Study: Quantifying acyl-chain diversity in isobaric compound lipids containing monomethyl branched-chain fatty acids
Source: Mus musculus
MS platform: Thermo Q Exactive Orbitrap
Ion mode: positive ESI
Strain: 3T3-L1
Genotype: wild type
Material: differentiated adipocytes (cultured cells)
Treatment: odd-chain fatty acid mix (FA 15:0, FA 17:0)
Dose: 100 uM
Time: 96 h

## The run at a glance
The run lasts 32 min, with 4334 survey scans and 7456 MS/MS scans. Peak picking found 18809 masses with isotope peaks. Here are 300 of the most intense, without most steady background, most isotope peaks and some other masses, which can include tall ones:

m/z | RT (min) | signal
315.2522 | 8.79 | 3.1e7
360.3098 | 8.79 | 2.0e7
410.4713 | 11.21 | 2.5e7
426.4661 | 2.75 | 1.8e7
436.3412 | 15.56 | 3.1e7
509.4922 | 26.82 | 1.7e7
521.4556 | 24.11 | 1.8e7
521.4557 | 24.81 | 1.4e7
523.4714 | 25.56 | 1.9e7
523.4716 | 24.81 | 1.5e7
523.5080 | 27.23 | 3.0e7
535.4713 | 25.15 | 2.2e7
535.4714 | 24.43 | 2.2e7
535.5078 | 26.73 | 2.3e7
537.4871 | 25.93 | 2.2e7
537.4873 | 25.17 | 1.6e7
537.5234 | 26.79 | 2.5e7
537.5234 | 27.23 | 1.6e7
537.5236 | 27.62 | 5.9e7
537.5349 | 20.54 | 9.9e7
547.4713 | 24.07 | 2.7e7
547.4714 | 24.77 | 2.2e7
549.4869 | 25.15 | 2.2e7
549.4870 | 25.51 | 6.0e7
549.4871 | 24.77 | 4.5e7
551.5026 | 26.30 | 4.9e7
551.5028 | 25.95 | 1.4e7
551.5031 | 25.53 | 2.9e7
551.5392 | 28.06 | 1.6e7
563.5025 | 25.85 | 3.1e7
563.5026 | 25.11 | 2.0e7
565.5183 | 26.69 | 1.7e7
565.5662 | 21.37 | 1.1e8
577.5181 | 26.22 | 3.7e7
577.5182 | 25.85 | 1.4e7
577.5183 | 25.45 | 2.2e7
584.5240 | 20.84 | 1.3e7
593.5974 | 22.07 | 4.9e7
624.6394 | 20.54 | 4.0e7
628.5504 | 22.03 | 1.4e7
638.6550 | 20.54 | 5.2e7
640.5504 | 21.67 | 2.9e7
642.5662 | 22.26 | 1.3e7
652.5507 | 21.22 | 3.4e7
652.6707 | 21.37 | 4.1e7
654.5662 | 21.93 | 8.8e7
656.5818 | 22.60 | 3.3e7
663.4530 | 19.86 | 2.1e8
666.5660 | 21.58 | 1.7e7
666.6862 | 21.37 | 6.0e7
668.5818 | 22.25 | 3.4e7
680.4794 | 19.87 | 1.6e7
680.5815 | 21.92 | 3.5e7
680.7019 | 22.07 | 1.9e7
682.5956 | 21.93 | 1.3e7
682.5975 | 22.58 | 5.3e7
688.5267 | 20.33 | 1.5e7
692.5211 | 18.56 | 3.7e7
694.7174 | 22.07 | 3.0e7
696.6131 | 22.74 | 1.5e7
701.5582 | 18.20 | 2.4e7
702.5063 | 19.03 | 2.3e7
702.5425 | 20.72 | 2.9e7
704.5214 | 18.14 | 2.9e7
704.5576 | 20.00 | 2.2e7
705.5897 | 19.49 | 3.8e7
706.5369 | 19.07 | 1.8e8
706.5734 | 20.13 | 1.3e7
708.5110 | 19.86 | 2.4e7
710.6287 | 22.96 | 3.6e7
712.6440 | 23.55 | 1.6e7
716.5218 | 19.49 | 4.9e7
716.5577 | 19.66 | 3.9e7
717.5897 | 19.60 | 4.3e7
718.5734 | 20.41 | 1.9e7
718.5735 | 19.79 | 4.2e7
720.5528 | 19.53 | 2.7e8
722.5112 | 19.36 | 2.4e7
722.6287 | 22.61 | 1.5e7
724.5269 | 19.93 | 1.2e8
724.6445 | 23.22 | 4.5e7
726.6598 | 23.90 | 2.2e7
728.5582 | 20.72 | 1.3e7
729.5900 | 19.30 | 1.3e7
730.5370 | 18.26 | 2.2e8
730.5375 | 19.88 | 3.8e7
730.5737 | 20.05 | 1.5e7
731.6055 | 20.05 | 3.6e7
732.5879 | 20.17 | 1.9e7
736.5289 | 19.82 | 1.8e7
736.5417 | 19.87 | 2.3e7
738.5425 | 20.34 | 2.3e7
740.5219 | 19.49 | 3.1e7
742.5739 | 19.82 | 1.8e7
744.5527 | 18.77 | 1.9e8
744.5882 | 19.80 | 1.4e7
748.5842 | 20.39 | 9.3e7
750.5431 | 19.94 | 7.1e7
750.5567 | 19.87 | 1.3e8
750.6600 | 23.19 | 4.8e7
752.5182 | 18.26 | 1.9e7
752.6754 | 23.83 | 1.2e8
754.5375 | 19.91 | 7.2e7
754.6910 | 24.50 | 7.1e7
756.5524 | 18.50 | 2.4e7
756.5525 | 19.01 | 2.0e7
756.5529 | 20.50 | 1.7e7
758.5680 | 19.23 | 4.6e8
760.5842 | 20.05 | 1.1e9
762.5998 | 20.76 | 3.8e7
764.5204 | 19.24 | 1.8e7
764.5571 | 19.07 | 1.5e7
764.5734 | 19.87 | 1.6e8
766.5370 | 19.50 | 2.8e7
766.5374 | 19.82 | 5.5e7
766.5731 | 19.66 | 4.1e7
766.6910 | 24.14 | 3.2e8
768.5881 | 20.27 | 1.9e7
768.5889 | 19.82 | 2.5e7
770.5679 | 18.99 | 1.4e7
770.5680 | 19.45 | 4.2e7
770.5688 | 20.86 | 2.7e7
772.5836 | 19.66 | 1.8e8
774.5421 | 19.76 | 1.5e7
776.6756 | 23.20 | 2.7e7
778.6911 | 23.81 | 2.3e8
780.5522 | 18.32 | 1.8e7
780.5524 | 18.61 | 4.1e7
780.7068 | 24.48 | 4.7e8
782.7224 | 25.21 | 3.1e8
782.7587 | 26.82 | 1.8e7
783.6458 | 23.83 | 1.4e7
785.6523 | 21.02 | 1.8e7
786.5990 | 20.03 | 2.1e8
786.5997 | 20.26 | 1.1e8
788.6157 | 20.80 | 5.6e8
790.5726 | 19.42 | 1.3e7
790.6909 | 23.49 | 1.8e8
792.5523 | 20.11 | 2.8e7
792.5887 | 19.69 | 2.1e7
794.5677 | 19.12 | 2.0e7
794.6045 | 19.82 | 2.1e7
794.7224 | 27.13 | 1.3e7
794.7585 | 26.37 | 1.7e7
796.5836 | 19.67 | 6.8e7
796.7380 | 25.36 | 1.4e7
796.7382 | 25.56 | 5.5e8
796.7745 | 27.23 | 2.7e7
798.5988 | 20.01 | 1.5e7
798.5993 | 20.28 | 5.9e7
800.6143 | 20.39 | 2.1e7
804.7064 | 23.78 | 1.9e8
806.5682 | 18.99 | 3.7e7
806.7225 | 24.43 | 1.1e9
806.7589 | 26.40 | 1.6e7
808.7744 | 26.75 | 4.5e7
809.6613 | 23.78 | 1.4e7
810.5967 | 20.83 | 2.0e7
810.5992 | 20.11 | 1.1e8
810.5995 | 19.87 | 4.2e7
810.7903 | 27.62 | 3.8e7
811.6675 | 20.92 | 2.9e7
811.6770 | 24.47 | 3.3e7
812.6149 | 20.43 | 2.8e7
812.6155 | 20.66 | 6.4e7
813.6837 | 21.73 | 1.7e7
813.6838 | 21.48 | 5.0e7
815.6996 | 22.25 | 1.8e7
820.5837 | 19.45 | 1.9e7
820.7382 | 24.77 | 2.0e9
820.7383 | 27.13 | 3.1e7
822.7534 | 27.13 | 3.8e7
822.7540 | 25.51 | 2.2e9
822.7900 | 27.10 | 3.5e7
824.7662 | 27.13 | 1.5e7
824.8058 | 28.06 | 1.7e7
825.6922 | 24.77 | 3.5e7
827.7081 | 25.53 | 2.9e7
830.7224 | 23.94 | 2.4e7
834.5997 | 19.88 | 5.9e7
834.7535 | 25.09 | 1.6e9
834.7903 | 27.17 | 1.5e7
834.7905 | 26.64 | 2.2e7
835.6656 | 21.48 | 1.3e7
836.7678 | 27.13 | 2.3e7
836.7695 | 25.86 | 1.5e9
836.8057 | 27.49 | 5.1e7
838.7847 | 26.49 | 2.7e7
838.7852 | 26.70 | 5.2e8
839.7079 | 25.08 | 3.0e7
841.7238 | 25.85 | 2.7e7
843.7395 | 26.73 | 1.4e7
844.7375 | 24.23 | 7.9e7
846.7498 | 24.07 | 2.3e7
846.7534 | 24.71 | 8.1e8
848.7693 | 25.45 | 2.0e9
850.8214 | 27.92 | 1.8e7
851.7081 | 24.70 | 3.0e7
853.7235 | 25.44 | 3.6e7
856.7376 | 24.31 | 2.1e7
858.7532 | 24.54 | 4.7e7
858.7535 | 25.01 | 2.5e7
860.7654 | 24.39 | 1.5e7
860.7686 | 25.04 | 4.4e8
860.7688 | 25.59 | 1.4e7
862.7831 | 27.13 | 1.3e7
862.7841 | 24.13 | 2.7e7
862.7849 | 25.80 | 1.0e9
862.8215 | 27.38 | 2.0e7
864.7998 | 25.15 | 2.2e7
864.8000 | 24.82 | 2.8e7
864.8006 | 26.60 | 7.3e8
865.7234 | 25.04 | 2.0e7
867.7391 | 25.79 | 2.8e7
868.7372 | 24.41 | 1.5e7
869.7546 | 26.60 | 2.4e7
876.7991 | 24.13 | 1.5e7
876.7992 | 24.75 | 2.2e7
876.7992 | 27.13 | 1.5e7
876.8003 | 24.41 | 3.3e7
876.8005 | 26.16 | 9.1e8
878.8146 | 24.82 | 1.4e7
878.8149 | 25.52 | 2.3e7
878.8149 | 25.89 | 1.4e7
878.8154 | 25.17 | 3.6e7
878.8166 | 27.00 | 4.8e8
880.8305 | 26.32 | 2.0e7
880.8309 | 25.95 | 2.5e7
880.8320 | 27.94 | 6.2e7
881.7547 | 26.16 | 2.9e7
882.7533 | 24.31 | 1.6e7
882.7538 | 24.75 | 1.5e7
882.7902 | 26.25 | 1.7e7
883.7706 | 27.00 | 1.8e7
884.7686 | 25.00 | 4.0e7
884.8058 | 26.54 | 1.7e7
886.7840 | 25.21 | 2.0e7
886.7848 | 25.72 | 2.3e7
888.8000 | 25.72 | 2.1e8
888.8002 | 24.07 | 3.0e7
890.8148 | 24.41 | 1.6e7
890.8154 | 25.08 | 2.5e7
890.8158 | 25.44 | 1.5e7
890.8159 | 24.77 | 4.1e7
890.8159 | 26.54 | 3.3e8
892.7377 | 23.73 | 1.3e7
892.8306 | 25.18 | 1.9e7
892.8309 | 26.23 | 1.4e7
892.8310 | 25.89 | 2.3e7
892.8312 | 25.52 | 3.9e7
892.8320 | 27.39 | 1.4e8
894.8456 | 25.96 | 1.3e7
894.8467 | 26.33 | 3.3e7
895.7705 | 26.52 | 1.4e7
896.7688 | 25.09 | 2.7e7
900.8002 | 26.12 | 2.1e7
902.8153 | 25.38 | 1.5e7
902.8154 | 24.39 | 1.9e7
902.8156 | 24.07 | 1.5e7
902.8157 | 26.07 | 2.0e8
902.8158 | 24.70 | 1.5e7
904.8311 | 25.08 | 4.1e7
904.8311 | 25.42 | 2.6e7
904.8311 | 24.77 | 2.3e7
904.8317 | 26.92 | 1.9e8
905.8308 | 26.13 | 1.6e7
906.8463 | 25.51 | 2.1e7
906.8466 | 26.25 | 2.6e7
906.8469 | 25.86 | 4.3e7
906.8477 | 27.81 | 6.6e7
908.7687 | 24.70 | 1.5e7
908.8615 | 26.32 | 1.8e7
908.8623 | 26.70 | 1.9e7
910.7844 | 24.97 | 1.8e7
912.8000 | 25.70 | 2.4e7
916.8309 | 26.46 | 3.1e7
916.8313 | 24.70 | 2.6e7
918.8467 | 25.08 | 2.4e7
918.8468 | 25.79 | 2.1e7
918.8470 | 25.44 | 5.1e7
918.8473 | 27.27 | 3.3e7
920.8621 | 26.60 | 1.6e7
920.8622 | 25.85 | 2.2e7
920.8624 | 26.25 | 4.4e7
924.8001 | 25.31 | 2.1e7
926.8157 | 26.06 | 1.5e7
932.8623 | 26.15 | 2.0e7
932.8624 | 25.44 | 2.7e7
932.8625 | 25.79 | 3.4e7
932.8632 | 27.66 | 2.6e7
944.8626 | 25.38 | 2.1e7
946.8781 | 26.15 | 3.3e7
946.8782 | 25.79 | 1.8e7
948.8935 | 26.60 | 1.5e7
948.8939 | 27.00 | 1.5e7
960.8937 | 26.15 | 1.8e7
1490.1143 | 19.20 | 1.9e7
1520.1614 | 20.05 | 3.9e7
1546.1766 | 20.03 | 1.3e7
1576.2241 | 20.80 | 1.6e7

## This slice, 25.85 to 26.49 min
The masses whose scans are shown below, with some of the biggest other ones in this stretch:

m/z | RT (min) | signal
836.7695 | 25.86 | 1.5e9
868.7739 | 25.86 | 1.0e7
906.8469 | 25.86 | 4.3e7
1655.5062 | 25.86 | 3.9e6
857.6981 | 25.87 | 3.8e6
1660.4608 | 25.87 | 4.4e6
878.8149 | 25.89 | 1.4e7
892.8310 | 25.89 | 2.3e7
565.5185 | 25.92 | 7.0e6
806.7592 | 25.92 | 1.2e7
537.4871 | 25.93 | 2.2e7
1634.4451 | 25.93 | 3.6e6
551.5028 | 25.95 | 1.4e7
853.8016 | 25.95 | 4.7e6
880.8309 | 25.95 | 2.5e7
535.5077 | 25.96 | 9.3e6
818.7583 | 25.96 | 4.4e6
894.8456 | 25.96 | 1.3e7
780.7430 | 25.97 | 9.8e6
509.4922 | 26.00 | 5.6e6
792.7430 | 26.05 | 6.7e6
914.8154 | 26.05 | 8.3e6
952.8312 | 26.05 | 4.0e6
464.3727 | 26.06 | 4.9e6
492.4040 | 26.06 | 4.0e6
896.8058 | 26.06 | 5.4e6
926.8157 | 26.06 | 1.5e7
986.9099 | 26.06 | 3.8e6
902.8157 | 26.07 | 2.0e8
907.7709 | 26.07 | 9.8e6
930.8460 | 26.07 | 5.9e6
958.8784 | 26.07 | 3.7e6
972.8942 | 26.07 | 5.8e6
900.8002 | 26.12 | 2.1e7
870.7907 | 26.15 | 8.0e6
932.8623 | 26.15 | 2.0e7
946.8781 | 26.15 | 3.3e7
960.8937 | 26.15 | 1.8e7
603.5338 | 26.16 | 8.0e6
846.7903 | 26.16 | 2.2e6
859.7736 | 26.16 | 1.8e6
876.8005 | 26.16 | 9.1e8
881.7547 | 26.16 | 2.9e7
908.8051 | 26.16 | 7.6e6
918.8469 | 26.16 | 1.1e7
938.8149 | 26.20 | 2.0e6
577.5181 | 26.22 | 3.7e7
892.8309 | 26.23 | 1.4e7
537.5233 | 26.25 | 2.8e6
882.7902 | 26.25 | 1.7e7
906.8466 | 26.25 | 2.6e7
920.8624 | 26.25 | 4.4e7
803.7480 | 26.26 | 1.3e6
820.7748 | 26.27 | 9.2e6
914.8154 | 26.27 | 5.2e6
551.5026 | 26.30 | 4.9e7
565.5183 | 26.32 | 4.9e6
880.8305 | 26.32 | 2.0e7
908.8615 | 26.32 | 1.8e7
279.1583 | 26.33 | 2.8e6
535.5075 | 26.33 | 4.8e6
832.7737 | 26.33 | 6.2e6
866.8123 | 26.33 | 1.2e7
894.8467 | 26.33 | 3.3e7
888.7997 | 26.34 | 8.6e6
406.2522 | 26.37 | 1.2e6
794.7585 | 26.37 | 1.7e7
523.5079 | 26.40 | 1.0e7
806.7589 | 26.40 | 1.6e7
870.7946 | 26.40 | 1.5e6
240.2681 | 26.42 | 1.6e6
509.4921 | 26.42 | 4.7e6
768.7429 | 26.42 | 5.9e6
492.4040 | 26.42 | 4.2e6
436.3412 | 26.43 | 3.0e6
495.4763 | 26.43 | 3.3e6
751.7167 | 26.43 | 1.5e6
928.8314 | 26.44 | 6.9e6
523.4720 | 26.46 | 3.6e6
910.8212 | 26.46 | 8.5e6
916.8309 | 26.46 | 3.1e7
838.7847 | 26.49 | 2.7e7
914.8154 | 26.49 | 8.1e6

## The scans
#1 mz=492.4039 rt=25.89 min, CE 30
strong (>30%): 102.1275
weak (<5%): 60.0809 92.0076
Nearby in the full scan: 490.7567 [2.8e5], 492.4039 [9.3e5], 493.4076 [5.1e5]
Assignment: Ion formula probably C30H54NO4+. Confidence 0.82.

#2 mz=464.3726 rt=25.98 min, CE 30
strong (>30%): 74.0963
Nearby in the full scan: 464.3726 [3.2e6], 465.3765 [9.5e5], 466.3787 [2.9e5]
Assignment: Ion formula probably C28H50NO4+. Confidence 0.78.

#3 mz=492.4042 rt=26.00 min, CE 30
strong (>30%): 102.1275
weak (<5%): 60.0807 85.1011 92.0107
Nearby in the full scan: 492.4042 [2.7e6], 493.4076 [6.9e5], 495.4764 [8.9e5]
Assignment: Ion formula probably C30H54NO4+. Confidence 0.81.

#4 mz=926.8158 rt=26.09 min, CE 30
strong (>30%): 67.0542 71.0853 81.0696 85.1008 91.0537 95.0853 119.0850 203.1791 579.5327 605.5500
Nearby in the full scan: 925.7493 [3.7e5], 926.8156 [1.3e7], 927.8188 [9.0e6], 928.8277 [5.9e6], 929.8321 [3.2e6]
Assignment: Peaks explained: 605.5500 C39H73O4+, 95.0853 C7H11+, 81.0696 C6H9+. Level 3: TG 56:5 | C59H104O6 | [M+NH4]+.

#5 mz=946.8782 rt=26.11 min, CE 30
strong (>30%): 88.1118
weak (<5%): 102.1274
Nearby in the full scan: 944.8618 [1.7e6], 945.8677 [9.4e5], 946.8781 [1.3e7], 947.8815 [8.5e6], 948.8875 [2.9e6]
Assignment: Ion formula C60H116NO6+; adduct and structure open. Confidence 0.91.

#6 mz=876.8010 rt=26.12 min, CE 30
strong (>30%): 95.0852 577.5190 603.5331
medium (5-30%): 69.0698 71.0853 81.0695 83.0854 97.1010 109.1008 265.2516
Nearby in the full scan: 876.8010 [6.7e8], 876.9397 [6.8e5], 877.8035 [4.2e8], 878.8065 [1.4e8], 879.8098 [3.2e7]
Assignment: Assigned product ions: 603.5331 C39H71O4+, 577.5190 C37H69O4+, 97.1010 C7H13+, 95.0852 C7H11+, 83.0854 C6H11+, 81.0695 C6H9+. Lipid: TG 52:2 (C55H102O6, [M+NH4]+). Only the total of carbons and double bonds is known.

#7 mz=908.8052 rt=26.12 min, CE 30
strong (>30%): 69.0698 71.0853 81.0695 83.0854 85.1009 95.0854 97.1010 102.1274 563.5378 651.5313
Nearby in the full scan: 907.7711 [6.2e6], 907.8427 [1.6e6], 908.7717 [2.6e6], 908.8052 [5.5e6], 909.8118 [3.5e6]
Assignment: Assigned product ions: 95.0854 C7H11+, 85.1009 C6H13+, 71.0853 C5H11+, 69.0698 C5H9+. Ion formula C59H106NO5+; adduct and structure open. Confidence 0.92.

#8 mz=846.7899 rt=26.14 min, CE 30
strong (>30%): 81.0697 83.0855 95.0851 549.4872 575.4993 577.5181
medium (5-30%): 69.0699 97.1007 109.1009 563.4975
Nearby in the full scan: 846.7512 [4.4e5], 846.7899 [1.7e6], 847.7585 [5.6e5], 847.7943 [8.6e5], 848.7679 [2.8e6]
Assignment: Ion formula C54H104NO5+; adduct and structure open. Another ion of the same compound would help confirm this. Confidence 0.91.

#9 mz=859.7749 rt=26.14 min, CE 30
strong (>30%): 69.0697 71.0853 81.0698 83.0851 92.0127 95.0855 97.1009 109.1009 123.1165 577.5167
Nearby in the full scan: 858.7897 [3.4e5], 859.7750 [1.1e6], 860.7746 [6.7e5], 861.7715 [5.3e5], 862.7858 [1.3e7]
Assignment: Comes out with scan 6, and together they fit one molecule, C55H102O6, as [M+NH4]+ there and [M+H]+ here. The ion is then C55H103O6+.

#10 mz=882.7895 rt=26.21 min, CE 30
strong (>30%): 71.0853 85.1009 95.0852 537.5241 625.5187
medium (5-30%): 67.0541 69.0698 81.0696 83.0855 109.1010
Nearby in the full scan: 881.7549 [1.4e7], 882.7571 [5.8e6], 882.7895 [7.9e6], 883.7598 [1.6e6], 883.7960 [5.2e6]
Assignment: Fragments: 625.5187 C41H69O4+, 537.5241 C35H69O3+, 95.0852 C7H11+, 85.1009 C6H13+, 81.0696 C6H9+, 71.0853 C5H11+. Ion formula probably C57H104NO5+.

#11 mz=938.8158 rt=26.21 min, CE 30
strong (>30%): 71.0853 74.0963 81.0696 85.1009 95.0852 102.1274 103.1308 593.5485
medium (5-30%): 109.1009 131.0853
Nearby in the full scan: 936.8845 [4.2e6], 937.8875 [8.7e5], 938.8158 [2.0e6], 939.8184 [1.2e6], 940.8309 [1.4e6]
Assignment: Assigned product ions: 593.5485 C38H73O4+, 95.0852 C7H11+, 71.0853 C5H11+. Ion formula C60H108NO6+; adduct and structure open. Confidence 0.98.

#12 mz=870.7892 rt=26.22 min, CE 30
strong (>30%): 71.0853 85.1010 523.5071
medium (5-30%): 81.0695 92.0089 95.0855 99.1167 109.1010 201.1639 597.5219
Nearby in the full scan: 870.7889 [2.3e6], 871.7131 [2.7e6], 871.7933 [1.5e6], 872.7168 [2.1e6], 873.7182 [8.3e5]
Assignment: Ion formula probably C56H104NO5+. Another ion of the same compound would help confirm this. Confidence 0.55.

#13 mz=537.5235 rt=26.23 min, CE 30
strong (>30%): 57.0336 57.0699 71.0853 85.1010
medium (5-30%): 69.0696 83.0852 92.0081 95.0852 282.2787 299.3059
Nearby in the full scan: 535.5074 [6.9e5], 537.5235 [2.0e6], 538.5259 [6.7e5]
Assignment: Fragments: 95.0852 C7H11+, 85.1010 C6H13+, 71.0853 C5H11+, 69.0696 C5H9+, 57.0699 C4H9+, 57.0336 C3H5O+. Ion formula probably C35H69O3+. Confidence 0.60.

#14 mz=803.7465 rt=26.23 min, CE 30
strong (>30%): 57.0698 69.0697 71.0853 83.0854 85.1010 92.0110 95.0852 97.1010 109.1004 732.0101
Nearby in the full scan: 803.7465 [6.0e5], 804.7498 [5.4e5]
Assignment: Small ions: 97.1010 C7H13+, 83.0854 C6H11+, 71.0853 C5H11+, 69.0697 C5H9+, 57.0698 C4H9+.

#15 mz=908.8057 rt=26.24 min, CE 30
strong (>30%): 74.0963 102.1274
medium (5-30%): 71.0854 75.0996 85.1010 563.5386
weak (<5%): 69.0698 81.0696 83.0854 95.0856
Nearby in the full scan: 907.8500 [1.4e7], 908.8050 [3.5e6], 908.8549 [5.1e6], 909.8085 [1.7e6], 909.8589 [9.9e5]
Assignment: Ion formula C59H106NO5+; adduct and structure open. This scan alone may not settle the call. Confidence 0.91. The spectrum may be mixed.

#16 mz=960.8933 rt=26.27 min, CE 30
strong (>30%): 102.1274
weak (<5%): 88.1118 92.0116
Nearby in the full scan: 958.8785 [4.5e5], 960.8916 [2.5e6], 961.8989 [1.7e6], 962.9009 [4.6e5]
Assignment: Ion formula probably C61H118NO6+. Confidence 0.59.

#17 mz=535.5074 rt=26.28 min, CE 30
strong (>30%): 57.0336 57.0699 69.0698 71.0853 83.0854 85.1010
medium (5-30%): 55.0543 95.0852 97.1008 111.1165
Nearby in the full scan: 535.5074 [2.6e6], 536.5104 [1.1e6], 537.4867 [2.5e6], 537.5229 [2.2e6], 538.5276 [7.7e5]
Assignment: Formula candidates: C35H67O3+, score 0.87. Under C35H67O3+: assigned product ions: 85.1010 C6H13+, 83.0854 C6H11+, 71.0853 C5H11+, 69.0698 C5H9+, 57.0699 C4H9+, 57.0336 C3H5O+.

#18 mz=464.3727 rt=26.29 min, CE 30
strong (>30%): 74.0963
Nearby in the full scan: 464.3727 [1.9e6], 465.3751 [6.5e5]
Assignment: Ion formula probably C28H50NO4+. Confidence 0.78.

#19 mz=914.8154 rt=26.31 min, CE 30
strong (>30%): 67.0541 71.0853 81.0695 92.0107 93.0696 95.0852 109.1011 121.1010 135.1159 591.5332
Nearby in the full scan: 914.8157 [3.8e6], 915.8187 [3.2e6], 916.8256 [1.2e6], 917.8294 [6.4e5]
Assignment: Peaks explained: 591.5332 C38H71O4+, 121.1010 C9H13+, 95.0852 C7H11+, 93.0696 C7H9+, 81.0695 C6H9+, 71.0853 C5H11+. Ion formula probably C58H108NO6+.

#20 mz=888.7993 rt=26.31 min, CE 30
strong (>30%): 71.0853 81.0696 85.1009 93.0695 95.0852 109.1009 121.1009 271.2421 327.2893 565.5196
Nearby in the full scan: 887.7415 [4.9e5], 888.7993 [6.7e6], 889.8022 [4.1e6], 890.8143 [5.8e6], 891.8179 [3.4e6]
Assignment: Fragment formulas: 121.1009 C9H13+, 95.0852 C7H11+, 93.0695 C7H9+, 85.1009 C6H13+, 81.0696 C6H9+, 71.0853 C5H11+. Ion formula C56H106NO6+; adduct and structure open. Confidence 0.99.

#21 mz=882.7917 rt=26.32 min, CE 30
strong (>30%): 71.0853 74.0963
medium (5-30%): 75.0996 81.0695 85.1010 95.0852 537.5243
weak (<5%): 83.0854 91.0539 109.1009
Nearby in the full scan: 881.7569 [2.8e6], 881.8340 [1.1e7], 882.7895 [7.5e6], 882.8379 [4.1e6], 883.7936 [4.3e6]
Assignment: Ion formula probably C57H104NO5+. This scan alone may not settle the call. Confidence 0.83.

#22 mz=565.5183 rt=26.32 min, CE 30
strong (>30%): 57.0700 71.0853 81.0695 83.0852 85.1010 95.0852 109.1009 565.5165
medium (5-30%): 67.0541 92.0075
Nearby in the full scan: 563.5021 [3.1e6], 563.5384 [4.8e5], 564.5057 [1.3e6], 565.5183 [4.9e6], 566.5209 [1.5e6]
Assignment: Fragment formulas: 95.0852 C7H11+, 85.1010 C6H13+, 71.0853 C5H11+, 57.0700 C4H9+. Ion formula C36H69O4+; adduct and structure open. Confidence 0.93.

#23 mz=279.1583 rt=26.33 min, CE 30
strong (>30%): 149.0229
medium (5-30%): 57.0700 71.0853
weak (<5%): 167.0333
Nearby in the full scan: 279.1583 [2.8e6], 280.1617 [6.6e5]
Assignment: Tentatively MEHP, CCCCC(CC)COC(=O)c1ccccc1C(=O)O (C16H22O4, [M+H]+). Confidence 0.67. Class: Benzene and substituted derivatives.
Chance of each structure for C16H22O4 [M+H]+: MEHP, CCCCC(CC)COC(=O)c1ccccc1C(=O)O: 0.67; Octyl hydrogen phthalate, CCCCCCCCOC(=O)c1ccccc1C(=O)O: 0.04; not listed: 0.29

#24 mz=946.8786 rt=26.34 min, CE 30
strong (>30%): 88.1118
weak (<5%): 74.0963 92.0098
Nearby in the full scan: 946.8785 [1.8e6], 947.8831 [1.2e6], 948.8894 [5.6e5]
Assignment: Ion formula probably C60H116NO6+. Confidence 0.83.

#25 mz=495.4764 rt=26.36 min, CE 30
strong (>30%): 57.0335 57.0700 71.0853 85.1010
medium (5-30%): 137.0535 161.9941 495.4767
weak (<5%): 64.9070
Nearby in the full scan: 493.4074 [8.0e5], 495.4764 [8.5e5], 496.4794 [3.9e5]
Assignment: Assigned product ions: 85.1010 C6H13+, 71.0853 C5H11+, 57.0700 C4H9+, 57.0335 C3H5O+. The ion is best explained as C32H63O3+.

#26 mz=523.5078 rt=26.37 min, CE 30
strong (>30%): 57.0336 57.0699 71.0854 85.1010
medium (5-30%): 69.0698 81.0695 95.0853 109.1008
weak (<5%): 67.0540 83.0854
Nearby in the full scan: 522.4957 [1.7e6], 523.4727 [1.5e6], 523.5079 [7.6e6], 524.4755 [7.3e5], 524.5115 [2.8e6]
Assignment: Assigned ions: 85.1010 C6H13+, 71.0854 C5H11+, 57.0699 C4H9+. Ion formula probably C34H67O3+. Confidence 0.62.

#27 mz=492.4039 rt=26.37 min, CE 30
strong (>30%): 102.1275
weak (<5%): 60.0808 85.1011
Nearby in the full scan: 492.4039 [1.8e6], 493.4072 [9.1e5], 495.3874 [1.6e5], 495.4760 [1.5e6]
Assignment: Ion formula probably C30H54NO4+. Confidence 0.81.

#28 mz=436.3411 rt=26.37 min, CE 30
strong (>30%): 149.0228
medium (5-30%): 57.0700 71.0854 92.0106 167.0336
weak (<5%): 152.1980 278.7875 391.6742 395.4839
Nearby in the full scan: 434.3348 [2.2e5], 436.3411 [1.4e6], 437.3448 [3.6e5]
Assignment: Assigned product ions: 167.0336 C8H7O4+, 149.0228 C8H5O3+, 71.0854 C5H11+. Ion C26H46NO4+, likely [M+NH4]+ of C26H42O4; structure open. Confidence 0.92.
Chance of each structure for C26H42O4 [M+NH4]+: Dinonyl phthalate, CCCCCCCCCOC(=O)c1ccccc1C(=O)OCCCCCCCCC: 0.11; Octyl decyl phthalate, CCCCCCCCCCOC(=O)c1ccccc1C(=O)OCCCCCCCC: 0.05; 1-O-heptyl 2-O-undecyl benzene-1,2-dicarboxylate, CCCCCCCCCCCOC(=O)c1ccccc1C(=O)OCCCCCCC: 0.04; bis(2-ethylheptyl) benzene-1,2-dicarboxylate, CCCCCC(CC)COC(=O)c1ccccc1C(=O)OCC(CC)CCCCC: 0.03; not listed: 0.77

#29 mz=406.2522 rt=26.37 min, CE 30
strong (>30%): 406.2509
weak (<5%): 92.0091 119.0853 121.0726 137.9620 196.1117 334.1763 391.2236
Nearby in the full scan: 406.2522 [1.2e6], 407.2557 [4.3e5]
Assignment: Ion formula C30H32N+; adduct and structure open. This scan alone may not settle the call.

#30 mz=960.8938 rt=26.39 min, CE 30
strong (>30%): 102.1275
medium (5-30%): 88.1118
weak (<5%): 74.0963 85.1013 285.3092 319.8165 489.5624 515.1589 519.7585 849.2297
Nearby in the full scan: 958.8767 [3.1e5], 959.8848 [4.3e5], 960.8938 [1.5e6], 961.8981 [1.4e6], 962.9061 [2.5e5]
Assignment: Ion formula probably C61H118NO6+. Confidence 0.59.

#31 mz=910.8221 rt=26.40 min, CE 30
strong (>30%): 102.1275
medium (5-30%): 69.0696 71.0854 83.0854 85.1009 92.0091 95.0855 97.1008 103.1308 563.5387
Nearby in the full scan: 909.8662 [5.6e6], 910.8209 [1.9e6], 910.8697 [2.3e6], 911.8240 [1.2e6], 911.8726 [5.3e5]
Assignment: Fragments: 563.5387 C37H71O3+, 97.1008 C7H13+, 85.1009 C6H13+, 71.0854 C5H11+. Ion formula C59H108NO5+; adduct and structure open. Confidence 0.93.

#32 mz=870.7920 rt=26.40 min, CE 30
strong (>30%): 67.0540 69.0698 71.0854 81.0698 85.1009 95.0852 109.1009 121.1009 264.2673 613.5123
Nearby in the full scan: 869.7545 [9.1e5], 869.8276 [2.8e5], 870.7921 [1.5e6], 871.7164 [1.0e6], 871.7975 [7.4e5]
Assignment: Small ions: 121.1009 C9H13+, 95.0852 C7H11+, 85.1009 C6H13+, 81.0698 C6H9+, 71.0854 C5H11+.

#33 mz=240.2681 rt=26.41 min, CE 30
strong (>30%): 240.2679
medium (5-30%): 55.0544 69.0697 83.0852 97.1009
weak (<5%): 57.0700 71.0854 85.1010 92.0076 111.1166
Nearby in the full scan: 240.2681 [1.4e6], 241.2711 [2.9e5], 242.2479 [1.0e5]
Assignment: Peaks explained: 83.0852 C6H11+, 69.0697 C5H9+. Ion formula C16H34N+; adduct and structure open. Confidence 1.00.

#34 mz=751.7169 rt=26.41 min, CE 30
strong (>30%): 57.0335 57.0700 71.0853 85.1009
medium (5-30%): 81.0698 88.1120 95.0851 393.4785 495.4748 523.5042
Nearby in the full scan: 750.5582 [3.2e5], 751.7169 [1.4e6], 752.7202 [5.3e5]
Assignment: Ion C48H95O5+, likely [M+H]+ of C48H94O5; structure open. Confidence 0.80.

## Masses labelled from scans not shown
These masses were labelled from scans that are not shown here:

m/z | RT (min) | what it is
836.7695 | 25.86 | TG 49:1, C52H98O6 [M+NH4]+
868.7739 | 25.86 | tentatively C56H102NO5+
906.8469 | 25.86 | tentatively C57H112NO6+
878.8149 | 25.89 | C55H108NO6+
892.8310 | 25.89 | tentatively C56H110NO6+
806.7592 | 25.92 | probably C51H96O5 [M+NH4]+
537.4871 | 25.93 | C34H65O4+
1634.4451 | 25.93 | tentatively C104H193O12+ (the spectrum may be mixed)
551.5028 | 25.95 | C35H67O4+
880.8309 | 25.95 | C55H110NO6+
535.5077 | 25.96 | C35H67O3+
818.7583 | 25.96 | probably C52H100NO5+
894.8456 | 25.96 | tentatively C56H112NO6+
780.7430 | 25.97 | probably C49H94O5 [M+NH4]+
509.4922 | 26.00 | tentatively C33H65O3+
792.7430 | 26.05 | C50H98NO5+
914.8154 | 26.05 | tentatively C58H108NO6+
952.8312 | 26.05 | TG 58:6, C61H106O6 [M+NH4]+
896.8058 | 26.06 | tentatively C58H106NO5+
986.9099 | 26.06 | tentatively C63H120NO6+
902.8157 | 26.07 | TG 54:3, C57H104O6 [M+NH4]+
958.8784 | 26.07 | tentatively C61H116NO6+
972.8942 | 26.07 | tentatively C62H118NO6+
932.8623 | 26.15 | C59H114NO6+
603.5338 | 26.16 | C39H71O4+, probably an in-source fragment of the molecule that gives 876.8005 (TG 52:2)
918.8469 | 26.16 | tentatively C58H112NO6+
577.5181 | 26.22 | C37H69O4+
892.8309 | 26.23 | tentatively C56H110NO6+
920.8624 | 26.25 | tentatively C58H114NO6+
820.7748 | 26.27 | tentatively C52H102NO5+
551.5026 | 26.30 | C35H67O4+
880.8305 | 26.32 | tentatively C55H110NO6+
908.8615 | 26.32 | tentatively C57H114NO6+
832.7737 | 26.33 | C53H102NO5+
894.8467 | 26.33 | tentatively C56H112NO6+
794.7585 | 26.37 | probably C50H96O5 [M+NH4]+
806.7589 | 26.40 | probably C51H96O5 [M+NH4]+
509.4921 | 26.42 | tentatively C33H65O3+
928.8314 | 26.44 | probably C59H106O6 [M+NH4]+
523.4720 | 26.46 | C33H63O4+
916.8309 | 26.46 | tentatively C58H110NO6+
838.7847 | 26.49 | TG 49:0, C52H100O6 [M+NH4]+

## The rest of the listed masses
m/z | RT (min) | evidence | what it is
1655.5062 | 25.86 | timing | probably [2M+NH4]+ of the molecule that gives 836.7695 (TG 49:1)
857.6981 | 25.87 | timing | probably [M+K]+ of the molecule that gives 836.7695 (TG 49:1)
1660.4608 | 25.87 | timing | probably [2M+Na]+ of the molecule that gives 836.7695 (TG 49:1)
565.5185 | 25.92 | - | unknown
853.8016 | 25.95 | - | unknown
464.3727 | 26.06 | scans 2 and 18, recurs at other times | tentatively C28H50NO4+ (perhaps background, or a peak's tail)
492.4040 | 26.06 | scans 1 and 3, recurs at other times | tentatively C30H54NO4+ (perhaps background, or a peak's tail)
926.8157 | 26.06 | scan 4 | TG 56:5, C59H104O6 [M+NH4]+
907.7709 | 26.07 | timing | probably [M+Na]+ of the molecule that gives 902.8157 (TG 54:3)
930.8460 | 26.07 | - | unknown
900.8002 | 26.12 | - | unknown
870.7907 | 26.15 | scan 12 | tentatively C56H104NO5+
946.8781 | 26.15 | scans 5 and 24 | C60H116NO6+
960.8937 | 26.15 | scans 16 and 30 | tentatively C61H118NO6+
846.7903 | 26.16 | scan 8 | probably C54H104NO5+
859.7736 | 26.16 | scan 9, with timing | probably [M+H]+ of the molecule that gives 876.8005 (TG 52:2)
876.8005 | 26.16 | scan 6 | TG 52:2, C55H102O6 [M+NH4]+
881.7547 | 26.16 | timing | probably [M+Na]+ of the molecule that gives 876.8005 (TG 52:2)
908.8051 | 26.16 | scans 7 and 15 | C59H106NO5+
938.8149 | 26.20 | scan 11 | C60H108NO6+
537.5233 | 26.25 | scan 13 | tentatively C35H69O3+
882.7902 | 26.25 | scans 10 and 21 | tentatively C57H104NO5+
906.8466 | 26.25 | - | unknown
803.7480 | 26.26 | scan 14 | unknown
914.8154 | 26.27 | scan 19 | tentatively C58H108NO6+
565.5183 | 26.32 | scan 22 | C36H69O4+
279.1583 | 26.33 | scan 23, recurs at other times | tentatively MEHP, C16H22O4 [M+H]+, usually a lab contaminant (perhaps background, or a peak's tail)
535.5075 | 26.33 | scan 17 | unknown
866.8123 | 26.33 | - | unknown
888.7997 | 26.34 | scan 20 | C56H106NO6+
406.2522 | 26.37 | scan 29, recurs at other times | probably C30H32N+ (perhaps background, or a peak's tail)
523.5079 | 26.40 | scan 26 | tentatively C34H67O3+
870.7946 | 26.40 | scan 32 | unknown
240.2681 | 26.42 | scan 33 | C16H34N+
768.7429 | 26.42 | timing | probably [M+NH4]+ of the molecule that gives 751.7167 (C48H94O5)
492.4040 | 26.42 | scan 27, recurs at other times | tentatively C30H54NO4+ (perhaps background, or a peak's tail)
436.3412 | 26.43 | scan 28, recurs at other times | probably C26H42O4 [M+NH4]+ (perhaps background, or a peak's tail)
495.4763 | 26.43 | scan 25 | C32H63O3+
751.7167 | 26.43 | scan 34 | probably C48H94O5 [M+H]+
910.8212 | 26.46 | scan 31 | C59H108NO5+
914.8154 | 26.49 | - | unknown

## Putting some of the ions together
- At 25.86 min, 4 masses probably come from one molecule, TG 49:1 (C52H98O6): 836.7695 [M+NH4]+, 857.6981 [M+K]+, 1660.4608 [2M+Na]+ and 1655.5062 [2M+NH4]+.
- At 26.07 min, 2 masses probably come from one molecule, TG 54:3 (C57H104O6): 902.8157 [M+NH4]+ and 907.7709 [M+Na]+.
- At 26.16 min, 4 masses probably come from one molecule, TG 52:2 (C55H102O6): 876.8005 [M+NH4]+, 859.7736 [M+H]+, 881.7547 [M+Na]+ and 603.5338 fragment.
- At 26.43 min, 2 masses probably come from one molecule, C48H94O5: 751.7167 [M+H]+ and 768.7429 [M+NH4]+.